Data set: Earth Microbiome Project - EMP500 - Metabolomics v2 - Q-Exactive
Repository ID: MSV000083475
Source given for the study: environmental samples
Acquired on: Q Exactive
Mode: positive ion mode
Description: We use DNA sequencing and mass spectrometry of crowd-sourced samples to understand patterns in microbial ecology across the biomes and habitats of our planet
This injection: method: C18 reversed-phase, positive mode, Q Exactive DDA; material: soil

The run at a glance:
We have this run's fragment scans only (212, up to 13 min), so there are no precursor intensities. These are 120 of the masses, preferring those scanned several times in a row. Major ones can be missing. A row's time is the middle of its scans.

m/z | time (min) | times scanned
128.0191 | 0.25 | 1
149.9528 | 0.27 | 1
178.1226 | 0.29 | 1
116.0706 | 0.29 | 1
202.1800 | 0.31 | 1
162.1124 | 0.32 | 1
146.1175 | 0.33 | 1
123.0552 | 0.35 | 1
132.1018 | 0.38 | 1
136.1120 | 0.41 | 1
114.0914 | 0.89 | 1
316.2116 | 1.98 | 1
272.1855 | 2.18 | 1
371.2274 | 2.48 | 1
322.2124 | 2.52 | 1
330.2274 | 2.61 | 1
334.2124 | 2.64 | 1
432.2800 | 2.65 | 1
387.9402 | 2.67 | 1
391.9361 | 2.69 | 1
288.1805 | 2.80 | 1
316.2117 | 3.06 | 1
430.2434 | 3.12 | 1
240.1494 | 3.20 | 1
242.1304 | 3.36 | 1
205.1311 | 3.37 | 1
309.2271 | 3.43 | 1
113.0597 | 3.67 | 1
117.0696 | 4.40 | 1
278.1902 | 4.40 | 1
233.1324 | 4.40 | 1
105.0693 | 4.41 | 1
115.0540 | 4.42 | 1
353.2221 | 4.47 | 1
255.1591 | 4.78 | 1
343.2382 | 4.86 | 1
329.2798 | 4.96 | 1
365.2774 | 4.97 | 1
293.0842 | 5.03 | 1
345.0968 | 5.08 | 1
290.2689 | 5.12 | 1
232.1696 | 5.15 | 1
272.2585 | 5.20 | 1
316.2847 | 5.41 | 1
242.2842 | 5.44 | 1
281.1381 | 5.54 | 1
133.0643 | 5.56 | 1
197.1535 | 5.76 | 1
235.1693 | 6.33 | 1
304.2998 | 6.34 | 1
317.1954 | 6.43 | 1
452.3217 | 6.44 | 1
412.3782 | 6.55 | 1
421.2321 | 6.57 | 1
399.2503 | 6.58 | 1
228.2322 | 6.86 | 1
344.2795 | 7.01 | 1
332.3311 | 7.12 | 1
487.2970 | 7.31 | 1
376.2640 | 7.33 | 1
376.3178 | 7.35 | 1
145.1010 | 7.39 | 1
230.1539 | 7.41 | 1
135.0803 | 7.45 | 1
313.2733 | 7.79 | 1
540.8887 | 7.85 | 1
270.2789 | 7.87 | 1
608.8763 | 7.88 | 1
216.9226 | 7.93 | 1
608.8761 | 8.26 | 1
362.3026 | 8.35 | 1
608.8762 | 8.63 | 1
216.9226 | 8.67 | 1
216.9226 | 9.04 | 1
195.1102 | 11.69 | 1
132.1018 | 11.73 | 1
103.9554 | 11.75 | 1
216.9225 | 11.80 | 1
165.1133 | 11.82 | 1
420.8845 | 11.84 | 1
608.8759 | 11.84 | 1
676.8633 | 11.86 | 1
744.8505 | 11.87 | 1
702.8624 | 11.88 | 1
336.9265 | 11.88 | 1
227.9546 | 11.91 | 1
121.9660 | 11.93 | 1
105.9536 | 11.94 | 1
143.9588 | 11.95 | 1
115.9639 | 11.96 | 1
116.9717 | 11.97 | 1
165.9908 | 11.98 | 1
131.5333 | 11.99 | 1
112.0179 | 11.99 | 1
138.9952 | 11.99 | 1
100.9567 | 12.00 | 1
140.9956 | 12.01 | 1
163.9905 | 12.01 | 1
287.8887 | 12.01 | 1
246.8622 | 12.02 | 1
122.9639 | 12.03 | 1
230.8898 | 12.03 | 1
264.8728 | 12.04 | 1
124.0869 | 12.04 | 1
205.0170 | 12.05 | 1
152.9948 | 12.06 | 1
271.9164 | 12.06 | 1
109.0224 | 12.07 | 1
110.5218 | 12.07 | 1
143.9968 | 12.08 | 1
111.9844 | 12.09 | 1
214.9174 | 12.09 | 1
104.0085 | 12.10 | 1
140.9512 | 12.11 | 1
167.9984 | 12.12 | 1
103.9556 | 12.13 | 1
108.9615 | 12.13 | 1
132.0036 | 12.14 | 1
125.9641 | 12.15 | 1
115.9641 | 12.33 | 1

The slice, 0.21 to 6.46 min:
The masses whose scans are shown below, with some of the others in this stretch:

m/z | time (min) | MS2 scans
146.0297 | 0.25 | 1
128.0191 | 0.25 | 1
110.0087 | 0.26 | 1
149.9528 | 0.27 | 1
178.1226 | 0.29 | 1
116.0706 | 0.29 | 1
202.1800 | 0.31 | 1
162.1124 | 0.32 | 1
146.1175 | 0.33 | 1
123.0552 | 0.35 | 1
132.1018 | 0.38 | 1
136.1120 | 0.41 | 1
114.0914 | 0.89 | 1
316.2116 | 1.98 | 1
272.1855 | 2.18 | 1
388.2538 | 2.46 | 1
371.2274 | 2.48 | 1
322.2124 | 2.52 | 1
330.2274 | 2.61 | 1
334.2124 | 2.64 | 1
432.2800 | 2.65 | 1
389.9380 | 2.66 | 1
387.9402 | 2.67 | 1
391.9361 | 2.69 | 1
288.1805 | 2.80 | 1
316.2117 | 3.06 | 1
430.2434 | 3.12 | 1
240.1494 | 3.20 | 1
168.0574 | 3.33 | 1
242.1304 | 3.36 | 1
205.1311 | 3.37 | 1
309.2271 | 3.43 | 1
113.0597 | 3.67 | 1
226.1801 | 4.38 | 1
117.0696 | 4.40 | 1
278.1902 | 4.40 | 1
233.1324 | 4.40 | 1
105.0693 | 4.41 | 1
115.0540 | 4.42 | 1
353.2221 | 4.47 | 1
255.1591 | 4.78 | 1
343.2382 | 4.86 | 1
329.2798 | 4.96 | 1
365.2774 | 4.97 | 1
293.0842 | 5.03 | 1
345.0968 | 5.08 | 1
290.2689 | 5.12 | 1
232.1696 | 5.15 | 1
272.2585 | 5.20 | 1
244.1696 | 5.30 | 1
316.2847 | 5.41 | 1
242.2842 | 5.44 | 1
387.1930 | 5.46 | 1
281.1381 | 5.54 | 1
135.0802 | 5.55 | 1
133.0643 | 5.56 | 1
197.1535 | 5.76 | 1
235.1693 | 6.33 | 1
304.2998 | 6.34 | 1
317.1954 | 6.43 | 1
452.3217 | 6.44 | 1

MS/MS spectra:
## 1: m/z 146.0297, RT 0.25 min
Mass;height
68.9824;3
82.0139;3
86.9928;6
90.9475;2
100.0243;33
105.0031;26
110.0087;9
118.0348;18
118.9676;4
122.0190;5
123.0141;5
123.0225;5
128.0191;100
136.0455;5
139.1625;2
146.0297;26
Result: Probably not a sample metabolite as such: magnesium adduct ion, MgC3H8NO4+.

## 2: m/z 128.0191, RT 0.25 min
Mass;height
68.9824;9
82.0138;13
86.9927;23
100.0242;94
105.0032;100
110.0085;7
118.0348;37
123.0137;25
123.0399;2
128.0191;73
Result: Probably not a sample metabolite as such: magnesium adduct ion, MgC3H6NO3+.

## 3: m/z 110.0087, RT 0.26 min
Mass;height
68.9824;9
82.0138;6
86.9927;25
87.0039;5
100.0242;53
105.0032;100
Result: Probably not a sample metabolite as such: magnesium adduct ion, MgC3H4NO2+.

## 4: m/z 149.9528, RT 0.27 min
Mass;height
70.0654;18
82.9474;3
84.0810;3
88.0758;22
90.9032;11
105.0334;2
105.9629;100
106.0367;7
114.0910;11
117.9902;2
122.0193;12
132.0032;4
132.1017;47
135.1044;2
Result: Reads as inorganic or metal-containing ion. This scan alone may not settle the call.

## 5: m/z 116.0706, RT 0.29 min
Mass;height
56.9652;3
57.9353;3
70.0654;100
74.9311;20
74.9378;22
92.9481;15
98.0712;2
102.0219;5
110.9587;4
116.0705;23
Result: [M+H]+ of C5H9NO2; best candidate, uncertain: Proline, O=C(O)C1CCCN1.
Annotated peaks: 70.0654 C4H8N+ loss of CH2O2 | 116.0705 C5H10NO2+ precursor
Structure candidates for C5H9NO2 [M+H]+, most likely first: Proline, O=C(O)C1CCCN1, p=0.65 | not listed, p=0.35

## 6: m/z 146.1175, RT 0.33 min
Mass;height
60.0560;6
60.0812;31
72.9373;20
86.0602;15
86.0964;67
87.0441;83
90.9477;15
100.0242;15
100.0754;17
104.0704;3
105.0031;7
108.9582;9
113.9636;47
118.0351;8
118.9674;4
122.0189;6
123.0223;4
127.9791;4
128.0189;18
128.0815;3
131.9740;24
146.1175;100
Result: The ion is C7H16NO2+. This scan alone may not settle the call.
Annotated peaks: 60.0812 C3H10N+ loss of C4H6O2 | 86.0602 C4H8NO+ loss of C3H8O | 86.0964 C5H12N+ loss of C2H4O2 | 87.0441 C4H7O2+ loss of C3H9N | 100.0754 C5H10NO+ loss of C2H6O | 104.0704 C4H10NO2+ loss of C3H6 | 146.1175 C7H16NO2+ precursor

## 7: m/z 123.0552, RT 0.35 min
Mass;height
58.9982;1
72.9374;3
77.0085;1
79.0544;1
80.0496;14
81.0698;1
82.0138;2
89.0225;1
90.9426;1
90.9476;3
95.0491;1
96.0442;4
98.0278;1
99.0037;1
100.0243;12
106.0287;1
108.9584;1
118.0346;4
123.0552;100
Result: The ion is C6H7N2O+. This scan alone may not settle the call.

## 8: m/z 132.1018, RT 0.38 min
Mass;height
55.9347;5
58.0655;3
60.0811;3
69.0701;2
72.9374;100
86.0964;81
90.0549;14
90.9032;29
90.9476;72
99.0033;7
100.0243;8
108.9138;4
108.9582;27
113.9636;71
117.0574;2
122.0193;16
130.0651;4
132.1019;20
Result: The ion is C6H14NO2+. Much of the strong signal is not assigned to this ion.

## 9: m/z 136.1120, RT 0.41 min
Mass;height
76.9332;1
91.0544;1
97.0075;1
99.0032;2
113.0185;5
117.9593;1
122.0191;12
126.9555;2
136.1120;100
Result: Ion formula probably C9H14N+.

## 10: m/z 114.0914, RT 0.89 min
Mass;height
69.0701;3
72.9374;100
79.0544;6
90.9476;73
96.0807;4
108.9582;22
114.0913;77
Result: Ion formula probably C6H12NO+. Much of the strong signal is not assigned to this ion.

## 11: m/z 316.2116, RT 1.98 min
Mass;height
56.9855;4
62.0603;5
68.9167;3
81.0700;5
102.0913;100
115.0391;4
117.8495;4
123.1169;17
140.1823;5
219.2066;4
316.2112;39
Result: Ion C16H30NO5+, likely [M+H]+ of C16H29NO5; structure open. Likely class: Fatty Acyls.
Annotated peaks: 62.0603 C2H8NO+ | 81.0700 C6H9+ | 102.0913 C5H12NO+ | 115.0391 C5H7O3+ | 123.1169 C9H15+ loss of C7H15NO5 | 316.2112 C16H30NO5+ precursor
Structure candidates for C16H29NO5 [M+H]+, most likely first: COC(=O)CCC(=O)OCCN1C(C)(C)CC(O)CC1(C)C, p=0.11 | CC1(C)CC(OC(=O)CCCC(=O)O)CC(C)(C)N1CCO (in silico), p=0.03 | COC(=O)CCC(=O)OC1CC(C)(C)N(CCO)C(C)(C)C1 (in silico), p=0.03 | not listed, p=0.83

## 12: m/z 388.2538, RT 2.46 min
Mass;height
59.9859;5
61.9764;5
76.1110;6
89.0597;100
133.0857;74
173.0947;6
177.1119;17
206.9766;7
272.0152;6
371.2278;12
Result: Likely Octaethylene glycol, OCCOCCOCCOCCOCCOCCOCCOCCO (C16H34O9, [M+NH4]+).
Annotated peaks: 89.0597 C4H9O2+ (piece *CCOCCO) | 133.0857 C6H13O3+ (piece *CCOCCOCCO) | 177.1119 C8H17O4+ (piece *CCOCCOCCOCCO) | 371.2278 C16H35O9+ loss of NH3
Structure candidates for C16H34O9 [M+NH4]+, most likely first: Octaethylene glycol, OCCOCCOCCOCCOCCOCCOCCOCCO, p=0.89 | not listed, p=0.11

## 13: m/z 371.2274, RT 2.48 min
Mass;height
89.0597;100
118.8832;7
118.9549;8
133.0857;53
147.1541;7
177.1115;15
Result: Elutes with scan 12, and together they fit one molecule, C16H34O9, as [M+NH4]+ there and [M+H]+ here. Best structure, with high confidence: Octaethylene glycol, OCCOCCOCCOCCOCCOCCOCCOCCO (C16H34O9, [M+H]+).
Annotated peaks: 89.0597 C4H9O2+ (piece *CCOCCO) | 133.0857 C6H13O3+ (piece *CCOCCOCCO) | 177.1115 C8H17O4+ (piece *CCOCCOCCOCCO)
Structure candidates for C16H34O9 [M+H]+, most likely first: Octaethylene glycol, OCCOCCOCCOCCOCCOCCOCCOCCO, p=0.91 | not listed, p=0.09

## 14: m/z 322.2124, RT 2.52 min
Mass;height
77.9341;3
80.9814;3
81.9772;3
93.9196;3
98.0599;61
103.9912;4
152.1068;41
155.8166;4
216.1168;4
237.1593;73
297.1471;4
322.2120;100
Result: Ion C17H28N3O3+, likely [M+H]+ of C17H27N3O3; structure open.
Annotated peaks: 98.0599 C5H8NO+ | 152.1068 C9H14NO+ loss of C8H14N2O2 | 237.1593 C13H21N2O2+ loss of C4H7NO | 322.2120 C17H28N3O3+ precursor

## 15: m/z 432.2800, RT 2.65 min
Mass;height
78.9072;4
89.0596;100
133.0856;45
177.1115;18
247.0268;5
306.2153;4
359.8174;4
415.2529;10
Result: Likely Nonaethylene glycol, OCCOCCOCCOCCOCCOCCOCCOCCOCCO (C18H38O10, [M+NH4]+).
Annotated peaks: 89.0596 C4H9O2+ (piece *CCOCCO) | 133.0856 C6H13O3+ (piece *CCOCCOCCO) | 177.1115 C8H17O4+ (piece *CCOCCOCCOCCO) | 415.2529 C18H39O10+ loss of NH3
Structure candidates for C18H38O10 [M+NH4]+, most likely first: Nonaethylene glycol, OCCOCCOCCOCCOCCOCCOCCOCCOCCO, p=0.87 | not listed, p=0.13

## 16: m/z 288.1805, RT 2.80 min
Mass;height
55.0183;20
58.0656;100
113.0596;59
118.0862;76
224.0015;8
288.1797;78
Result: Ion formula probably C14H26NO5+.
Annotated peaks: 55.0183 C3H3O+ | 58.0656 C3H8N+ | 113.0596 C6H9O2+ loss of C8H17NO3 | 118.0862 C5H12NO2+ loss of C9H14O3 | 288.1797 C14H26NO5+ precursor

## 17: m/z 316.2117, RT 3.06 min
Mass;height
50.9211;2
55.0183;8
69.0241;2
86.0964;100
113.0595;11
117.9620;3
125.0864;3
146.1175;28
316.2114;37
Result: Ion C16H30NO5+, likely [M+H]+ of C16H29NO5; structure open. This scan alone may not settle the call.
Annotated peaks: 55.0183 C3H3O+ | 86.0964 C5H12N+ | 113.0595 C6H9O2+ | 146.1175 C7H16NO2+ loss of C9H14O3 | 316.2114 C16H30NO5+ precursor
Structure candidates for C16H29NO5 [M+H]+, most likely first: CC(C)CC(NC(=O)CCCCCCCCC(=O)O)C(=O)O (in silico), p=0.08 | CCC(C)C(NC(=O)CCCCCCCCC(=O)O)C(=O)O (in silico), p=0.04 | not listed, p=0.88

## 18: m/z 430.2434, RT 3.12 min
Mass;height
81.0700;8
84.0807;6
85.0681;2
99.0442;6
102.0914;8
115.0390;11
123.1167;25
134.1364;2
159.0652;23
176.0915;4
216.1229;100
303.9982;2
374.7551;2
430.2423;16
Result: Likely COC(=O)CCC(=O)OCCN1C(C)(C)CC(OC(=O)CCC(=O)OC)CC1(C)C (C21H35NO8, [M+H]+). Likely class: Carboxylic acids and derivatives.
Annotated peaks: 81.0700 C6H9+ | 84.0807 C5H10N+ tetrahydropyridinium (piperidine type) | 99.0442 C5H7O2+ | 102.0914 C5H12NO+ | 115.0390 C5H7O3+ (piece *C(=O)CCC(=O)OC) | 123.1167 C9H15+ | 159.0652 C7H11O4+ (piece *CCOC(=O)CCC(=O)OC) | 216.1229 C10H18NO4+ | 430.2423 C21H36NO8+ precursor
Structure candidates for C21H35NO8 [M+H]+, most likely first: COC(=O)CCC(=O)OCCN1C(C)(C)CC(OC(=O)CCC(=O)OC)CC1(C)C, p=0.77 | not listed, p=0.23

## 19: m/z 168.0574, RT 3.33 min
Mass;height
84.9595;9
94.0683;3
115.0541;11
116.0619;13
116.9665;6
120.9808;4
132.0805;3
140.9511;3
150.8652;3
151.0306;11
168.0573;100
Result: Ion C9H11ClN+, likely [M+H]+ of C9H10ClN; structure open.

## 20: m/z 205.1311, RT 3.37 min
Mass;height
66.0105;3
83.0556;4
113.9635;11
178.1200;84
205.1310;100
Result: Ion formula probably C10H18N2NaO+.
Annotated peaks: 178.1200 C9H17NNaO+ loss of HCN | 205.1310 C10H18N2NaO+ precursor

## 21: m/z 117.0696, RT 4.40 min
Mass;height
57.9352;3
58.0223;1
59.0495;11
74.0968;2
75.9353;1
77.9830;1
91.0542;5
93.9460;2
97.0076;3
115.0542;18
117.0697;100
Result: The ion is C9H9+. This scan alone may not settle the call.

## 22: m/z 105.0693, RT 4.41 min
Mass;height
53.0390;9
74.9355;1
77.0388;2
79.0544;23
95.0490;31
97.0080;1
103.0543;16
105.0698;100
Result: The ion is C8H9+.

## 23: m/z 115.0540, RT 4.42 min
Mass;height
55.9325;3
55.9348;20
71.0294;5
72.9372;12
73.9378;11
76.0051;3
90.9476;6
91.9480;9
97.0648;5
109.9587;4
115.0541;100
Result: Reads as inorganic or metal-containing ion. This scan alone may not settle the call.

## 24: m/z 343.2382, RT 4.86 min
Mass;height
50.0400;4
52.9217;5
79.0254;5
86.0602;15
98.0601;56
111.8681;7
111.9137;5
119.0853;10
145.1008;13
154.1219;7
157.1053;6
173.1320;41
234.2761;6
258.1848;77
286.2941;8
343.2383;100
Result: Ion formula probably C21H31N2O2+. This scan alone may not settle the call.
Annotated peaks: 86.0602 C4H8NO+ | 98.0601 C5H8NO+ | 119.0853 C9H11+ | 145.1008 C11H13+ loss of C10H18N2O2 | 154.1219 C9H16NO+ loss of C12H15NO | 173.1320 C13H17+ loss of C8H14N2O2 | 258.1848 C17H24NO+ loss of C4H7NO | 343.2383 C21H31N2O2+ precursor

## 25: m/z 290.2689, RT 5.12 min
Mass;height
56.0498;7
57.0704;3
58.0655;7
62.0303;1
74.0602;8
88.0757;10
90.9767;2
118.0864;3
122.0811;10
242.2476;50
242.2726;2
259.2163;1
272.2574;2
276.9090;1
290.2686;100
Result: [M+H]+ of C16H35NO3; a weak lead is N,N-bis(2-hydroxyethyl)dodecan-1-amine oxide, CCCCCCCCCCCC[N+]([O-])(CCO)CCO or something close to it.
Annotated peaks: 56.0498 C3H6N+ | 57.0704 C4H9+ | 58.0655 C3H8N+ | 74.0602 C3H8NO+ | 88.0757 C4H10NO+ | 118.0864 C5H12NO2+ loss of C11H24O | 122.0811 C4H12NO3+ loss of C12H24 | 242.2476 C15H32NO+ loss of CH4O2 | 290.2686 C16H36NO3+ precursor
Structure candidates for C16H35NO3 [M+H]+, most likely first: N,N-bis(2-hydroxyethyl)dodecan-1-amine oxide, CCCCCCCCCCCC[N+]([O-])(CCO)CCO, p=0.47 | not listed, p=0.53

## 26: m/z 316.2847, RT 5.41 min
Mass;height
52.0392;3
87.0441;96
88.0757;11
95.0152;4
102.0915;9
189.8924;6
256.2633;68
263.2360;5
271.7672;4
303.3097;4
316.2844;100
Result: [M+H]+ of C18H37NO3; a weak lead is 2-[dodecyl(2-hydroxyethyl)amino]ethyl acetate, CCCCCCCCCCCCN(CCO)CCOC(C)=O or something close to it.
Annotated peaks: 87.0441 C4H7O2+ | 88.0757 C4H10NO+ | 102.0915 C5H12NO+ | 256.2633 C16H34NO+ loss of C2H4O2 | 263.2360 C18H31O+ loss of 2 H2O + NH3 | 316.2844 C18H38NO3+ precursor
Structure candidates for C18H37NO3 [M+H]+, most likely first: 2-[dodecyl(2-hydroxyethyl)amino]ethyl acetate, CCCCCCCCCCCCN(CCO)CCOC(C)=O, p=0.35 | not listed, p=0.65

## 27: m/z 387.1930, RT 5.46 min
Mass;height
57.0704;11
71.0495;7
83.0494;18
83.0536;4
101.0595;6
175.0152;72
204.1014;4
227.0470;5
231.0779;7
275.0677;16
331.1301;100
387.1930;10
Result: Ion formula probably C21H27N2O5+.

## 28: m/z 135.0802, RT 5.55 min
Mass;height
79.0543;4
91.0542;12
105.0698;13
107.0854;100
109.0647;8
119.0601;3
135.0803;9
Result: Ion C9H11O+, likely [M+H]+ of C9H10O; structure open.
Annotated peaks: 79.0543 C6H7+ loss of C3H4O | 91.0542 C7H7+ loss of C2H4O | 105.0698 C8H9+ loss of CH2O | 107.0854 C8H11+ loss of CO | 109.0647 C7H9O+ loss of C2H2 | 135.0803 C9H11O+ precursor
Structure candidates for C9H10O [M+H]+, most likely first: 3,4-Dimethylbenzaldehyde, Cc1ccc(C=O)cc1C, p=0.15 | 2,4-Dimethylbenzaldehyde, Cc1ccc(C=O)c(C)c1, p=0.07 | 3,5-Dimethylbenzaldehyde, Cc1cc(C)cc(C=O)c1, p=0.04 | not listed, p=0.74

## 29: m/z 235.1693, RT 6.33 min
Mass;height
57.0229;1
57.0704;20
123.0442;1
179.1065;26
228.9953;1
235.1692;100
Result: Likely 3,5-Ditert-butyl-4-hydroxybenzaldehyde, CC(C)(C)c1cc(C=O)cc(C(C)(C)C)c1O (C15H22O2, [M+H]+).
Annotated peaks: 57.0704 C4H9+ (piece *C(C)(C)C) | 123.0442 C7H7O2+ loss of C8H16 | 179.1065 C11H15O2+ (piece *c1cc(C=O)cc(C(C)(C)C)c1O) | 235.1692 C15H23O2+ precursor
Structure candidates for C15H22O2 [M+H]+, most likely first: 3,5-Ditert-butyl-4-hydroxybenzaldehyde, CC(C)(C)c1cc(C=O)cc(C(C)(C)C)c1O, p=0.88 | 3,5-Di-tert-butylsalicylaldehyde, CC(C)(C)c1cc(C=O)c(O)c(C(C)(C)C)c1, p=0.06 | not listed, p=0.06

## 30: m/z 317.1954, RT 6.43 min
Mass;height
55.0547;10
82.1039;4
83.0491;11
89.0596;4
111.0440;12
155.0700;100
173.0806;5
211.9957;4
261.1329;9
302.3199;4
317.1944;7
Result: Ion formula probably C16H29O6+.
Annotated peaks: 55.0547 C4H7+ | 83.0491 C5H7O+ | 89.0596 C4H9O2+ | 111.0440 C6H7O2+ | 155.0700 C8H11O3+ loss of C8H18O3 | 173.0806 C8H13O4+ loss of C8H16O2 | 261.1329 C12H21O6+ loss of C4H8 | 317.1944 C16H29O6+ precursor
Structure candidates for C16H30O7 [M+H-H2O]+, most likely first: 6-[2-[2-(2-butoxyethoxy)ethoxy]ethoxy]-6-oxohexanoic acid, CCCCOCCOCCOCCOC(=O)CCCCC(=O)O, p=0.18 | CCCCOCCOCCOC(=O)CCCCC(=O)OCCO (in silico), p=0.06 | not listed, p=0.76

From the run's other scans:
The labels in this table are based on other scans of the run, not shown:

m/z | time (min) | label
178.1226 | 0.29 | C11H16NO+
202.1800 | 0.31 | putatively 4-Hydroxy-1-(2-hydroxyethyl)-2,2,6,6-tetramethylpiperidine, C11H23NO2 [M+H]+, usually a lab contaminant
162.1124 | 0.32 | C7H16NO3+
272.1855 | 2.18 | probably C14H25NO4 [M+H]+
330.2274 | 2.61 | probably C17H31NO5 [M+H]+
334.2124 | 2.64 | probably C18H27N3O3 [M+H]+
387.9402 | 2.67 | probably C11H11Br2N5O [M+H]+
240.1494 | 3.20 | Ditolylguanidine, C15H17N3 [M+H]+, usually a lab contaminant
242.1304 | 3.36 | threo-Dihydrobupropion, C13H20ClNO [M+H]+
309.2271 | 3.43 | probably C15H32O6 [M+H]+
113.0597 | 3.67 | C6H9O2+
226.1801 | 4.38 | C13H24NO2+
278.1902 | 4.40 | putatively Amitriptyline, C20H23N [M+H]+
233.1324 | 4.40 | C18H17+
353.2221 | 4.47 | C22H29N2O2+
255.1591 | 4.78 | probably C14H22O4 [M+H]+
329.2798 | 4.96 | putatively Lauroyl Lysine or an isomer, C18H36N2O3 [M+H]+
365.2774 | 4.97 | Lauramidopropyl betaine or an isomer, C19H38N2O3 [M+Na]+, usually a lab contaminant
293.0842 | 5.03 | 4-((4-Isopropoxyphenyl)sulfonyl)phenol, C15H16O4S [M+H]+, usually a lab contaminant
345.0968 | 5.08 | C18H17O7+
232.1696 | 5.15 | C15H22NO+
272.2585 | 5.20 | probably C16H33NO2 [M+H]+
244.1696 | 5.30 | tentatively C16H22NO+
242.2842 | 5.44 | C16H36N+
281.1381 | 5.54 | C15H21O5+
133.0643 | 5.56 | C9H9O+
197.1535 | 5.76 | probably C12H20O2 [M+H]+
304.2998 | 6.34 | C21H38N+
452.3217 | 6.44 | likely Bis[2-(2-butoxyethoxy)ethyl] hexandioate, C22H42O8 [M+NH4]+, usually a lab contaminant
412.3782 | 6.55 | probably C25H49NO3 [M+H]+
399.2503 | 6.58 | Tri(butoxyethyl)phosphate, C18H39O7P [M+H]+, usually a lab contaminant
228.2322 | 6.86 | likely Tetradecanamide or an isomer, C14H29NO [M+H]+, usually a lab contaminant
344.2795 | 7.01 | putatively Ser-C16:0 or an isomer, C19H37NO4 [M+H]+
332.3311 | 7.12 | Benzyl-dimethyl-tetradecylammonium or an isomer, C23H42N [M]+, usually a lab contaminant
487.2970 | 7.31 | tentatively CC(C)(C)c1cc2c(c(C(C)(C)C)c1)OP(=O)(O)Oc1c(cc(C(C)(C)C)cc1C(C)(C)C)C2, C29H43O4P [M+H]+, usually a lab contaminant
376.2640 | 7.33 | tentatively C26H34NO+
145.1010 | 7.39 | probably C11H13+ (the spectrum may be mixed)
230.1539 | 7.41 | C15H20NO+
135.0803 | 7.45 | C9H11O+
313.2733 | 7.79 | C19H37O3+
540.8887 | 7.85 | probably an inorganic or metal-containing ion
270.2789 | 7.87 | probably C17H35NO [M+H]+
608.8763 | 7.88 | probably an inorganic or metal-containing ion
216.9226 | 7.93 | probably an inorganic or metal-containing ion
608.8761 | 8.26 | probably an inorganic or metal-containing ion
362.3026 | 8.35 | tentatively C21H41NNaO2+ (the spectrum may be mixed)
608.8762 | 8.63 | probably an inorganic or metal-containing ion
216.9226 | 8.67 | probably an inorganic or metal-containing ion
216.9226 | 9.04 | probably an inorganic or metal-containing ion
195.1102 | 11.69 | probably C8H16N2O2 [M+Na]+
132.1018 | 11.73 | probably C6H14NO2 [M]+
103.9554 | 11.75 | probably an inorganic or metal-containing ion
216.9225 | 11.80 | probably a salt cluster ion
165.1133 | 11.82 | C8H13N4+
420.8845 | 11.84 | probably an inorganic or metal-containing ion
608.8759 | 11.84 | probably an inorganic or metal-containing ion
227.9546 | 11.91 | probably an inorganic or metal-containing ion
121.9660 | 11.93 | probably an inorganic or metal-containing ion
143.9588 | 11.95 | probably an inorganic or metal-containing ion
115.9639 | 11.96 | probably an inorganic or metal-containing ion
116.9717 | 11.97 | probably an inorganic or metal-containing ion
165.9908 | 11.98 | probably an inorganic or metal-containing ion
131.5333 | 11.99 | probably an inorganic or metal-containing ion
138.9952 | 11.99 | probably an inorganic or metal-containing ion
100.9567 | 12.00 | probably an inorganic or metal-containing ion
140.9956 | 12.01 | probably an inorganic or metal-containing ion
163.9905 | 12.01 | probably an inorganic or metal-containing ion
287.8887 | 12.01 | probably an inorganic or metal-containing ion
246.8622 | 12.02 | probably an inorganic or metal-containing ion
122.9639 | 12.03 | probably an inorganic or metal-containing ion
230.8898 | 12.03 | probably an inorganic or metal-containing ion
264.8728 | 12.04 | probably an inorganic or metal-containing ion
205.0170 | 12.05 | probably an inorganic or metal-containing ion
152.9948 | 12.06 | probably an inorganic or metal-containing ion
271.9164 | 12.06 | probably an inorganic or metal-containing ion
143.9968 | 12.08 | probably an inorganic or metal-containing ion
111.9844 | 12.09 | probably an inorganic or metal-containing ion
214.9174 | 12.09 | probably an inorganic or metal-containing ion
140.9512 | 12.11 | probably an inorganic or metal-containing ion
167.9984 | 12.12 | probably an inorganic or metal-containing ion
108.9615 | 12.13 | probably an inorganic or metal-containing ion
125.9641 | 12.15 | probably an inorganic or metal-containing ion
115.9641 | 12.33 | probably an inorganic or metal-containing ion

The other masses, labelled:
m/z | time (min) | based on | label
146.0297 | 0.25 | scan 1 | probably a magnesium adduct ion
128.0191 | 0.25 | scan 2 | probably a magnesium adduct ion
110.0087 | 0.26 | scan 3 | probably a magnesium adduct ion
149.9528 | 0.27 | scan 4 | probably an inorganic or metal-containing ion
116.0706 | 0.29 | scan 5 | tentatively Proline, C5H9NO2 [M+H]+
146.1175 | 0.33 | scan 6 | probably C7H16NO2+
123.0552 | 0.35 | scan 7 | probably C6H7N2O+
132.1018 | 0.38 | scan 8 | probably C6H14NO2+ (the spectrum may be mixed)
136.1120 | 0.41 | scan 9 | tentatively C9H14N+
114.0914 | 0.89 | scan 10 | tentatively C6H12NO+ (the spectrum may be mixed)
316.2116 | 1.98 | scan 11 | probably C16H29NO5 [M+H]+
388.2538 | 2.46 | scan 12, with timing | probably [M+NH4]+ of the molecule that gives 371.2274 (Octaethylene glycol), usually a lab contaminant
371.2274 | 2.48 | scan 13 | Octaethylene glycol, C16H34O9 [M+H]+, usually a lab contaminant
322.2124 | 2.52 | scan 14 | probably C17H27N3O3 [M+H]+
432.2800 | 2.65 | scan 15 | likely Nonaethylene glycol, C18H38O10 [M+NH4]+, usually a lab contaminant
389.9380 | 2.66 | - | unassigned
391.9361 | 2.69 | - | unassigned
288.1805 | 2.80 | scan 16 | tentatively C14H26NO5+
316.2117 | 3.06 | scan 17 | probably C16H29NO5 [M+H]+
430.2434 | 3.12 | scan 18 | likely COC(=O)CCC(=O)OCCN1C(C)(C)CC(OC(=O)CCC(=O)OC)CC1(C)C, C21H35NO8 [M+H]+, usually a lab contaminant
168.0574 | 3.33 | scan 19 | probably C9H10ClN [M+H]+
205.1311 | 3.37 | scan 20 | tentatively C10H18N2NaO+
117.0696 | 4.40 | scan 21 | probably C9H9+
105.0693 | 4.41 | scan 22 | probably C8H9+
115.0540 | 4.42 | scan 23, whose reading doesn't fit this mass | unassigned
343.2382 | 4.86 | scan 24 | tentatively C21H31N2O2+
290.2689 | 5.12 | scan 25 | tentatively N,N-bis(2-hydroxyethyl)dodecan-1-amine oxide or an isomer, C16H35NO3 [M+H]+, usually a lab contaminant
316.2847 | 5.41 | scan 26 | tentatively 2-[dodecyl(2-hydroxyethyl)amino]ethyl acetate or an isomer, C18H37NO3 [M+H]+, usually a lab contaminant
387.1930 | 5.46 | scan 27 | tentatively C21H27N2O5+
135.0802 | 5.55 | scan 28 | probably C9H10O [M+H]+
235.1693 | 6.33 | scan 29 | likely 3,5-Ditert-butyl-4-hydroxybenzaldehyde, C15H22O2 [M+H]+, usually a lab contaminant
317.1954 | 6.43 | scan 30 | tentatively C16H29O6+
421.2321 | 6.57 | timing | probably [M+Na]+ of the molecule that gives 399.2503 (Tri(butoxyethyl)phosphate), usually a lab contaminant
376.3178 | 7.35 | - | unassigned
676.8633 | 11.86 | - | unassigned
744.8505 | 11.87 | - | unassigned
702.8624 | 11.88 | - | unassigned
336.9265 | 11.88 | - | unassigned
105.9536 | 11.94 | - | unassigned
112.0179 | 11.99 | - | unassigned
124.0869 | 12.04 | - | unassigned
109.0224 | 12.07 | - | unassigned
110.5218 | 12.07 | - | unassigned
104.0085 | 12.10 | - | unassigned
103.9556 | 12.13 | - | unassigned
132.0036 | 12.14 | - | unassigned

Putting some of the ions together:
- At 2.48 min, 2 masses probably come from one molecule, Octaethylene glycol (C16H34O9), usually a lab contaminant: 371.2274 [M+H]+ and 388.2538 [M+NH4]+.
- At 6.58 min, 2 masses probably come from one molecule, Tri(butoxyethyl)phosphate (C18H39O7P), usually a lab contaminant: 399.2503 [M+H]+ and 421.2321 [M+Na]+.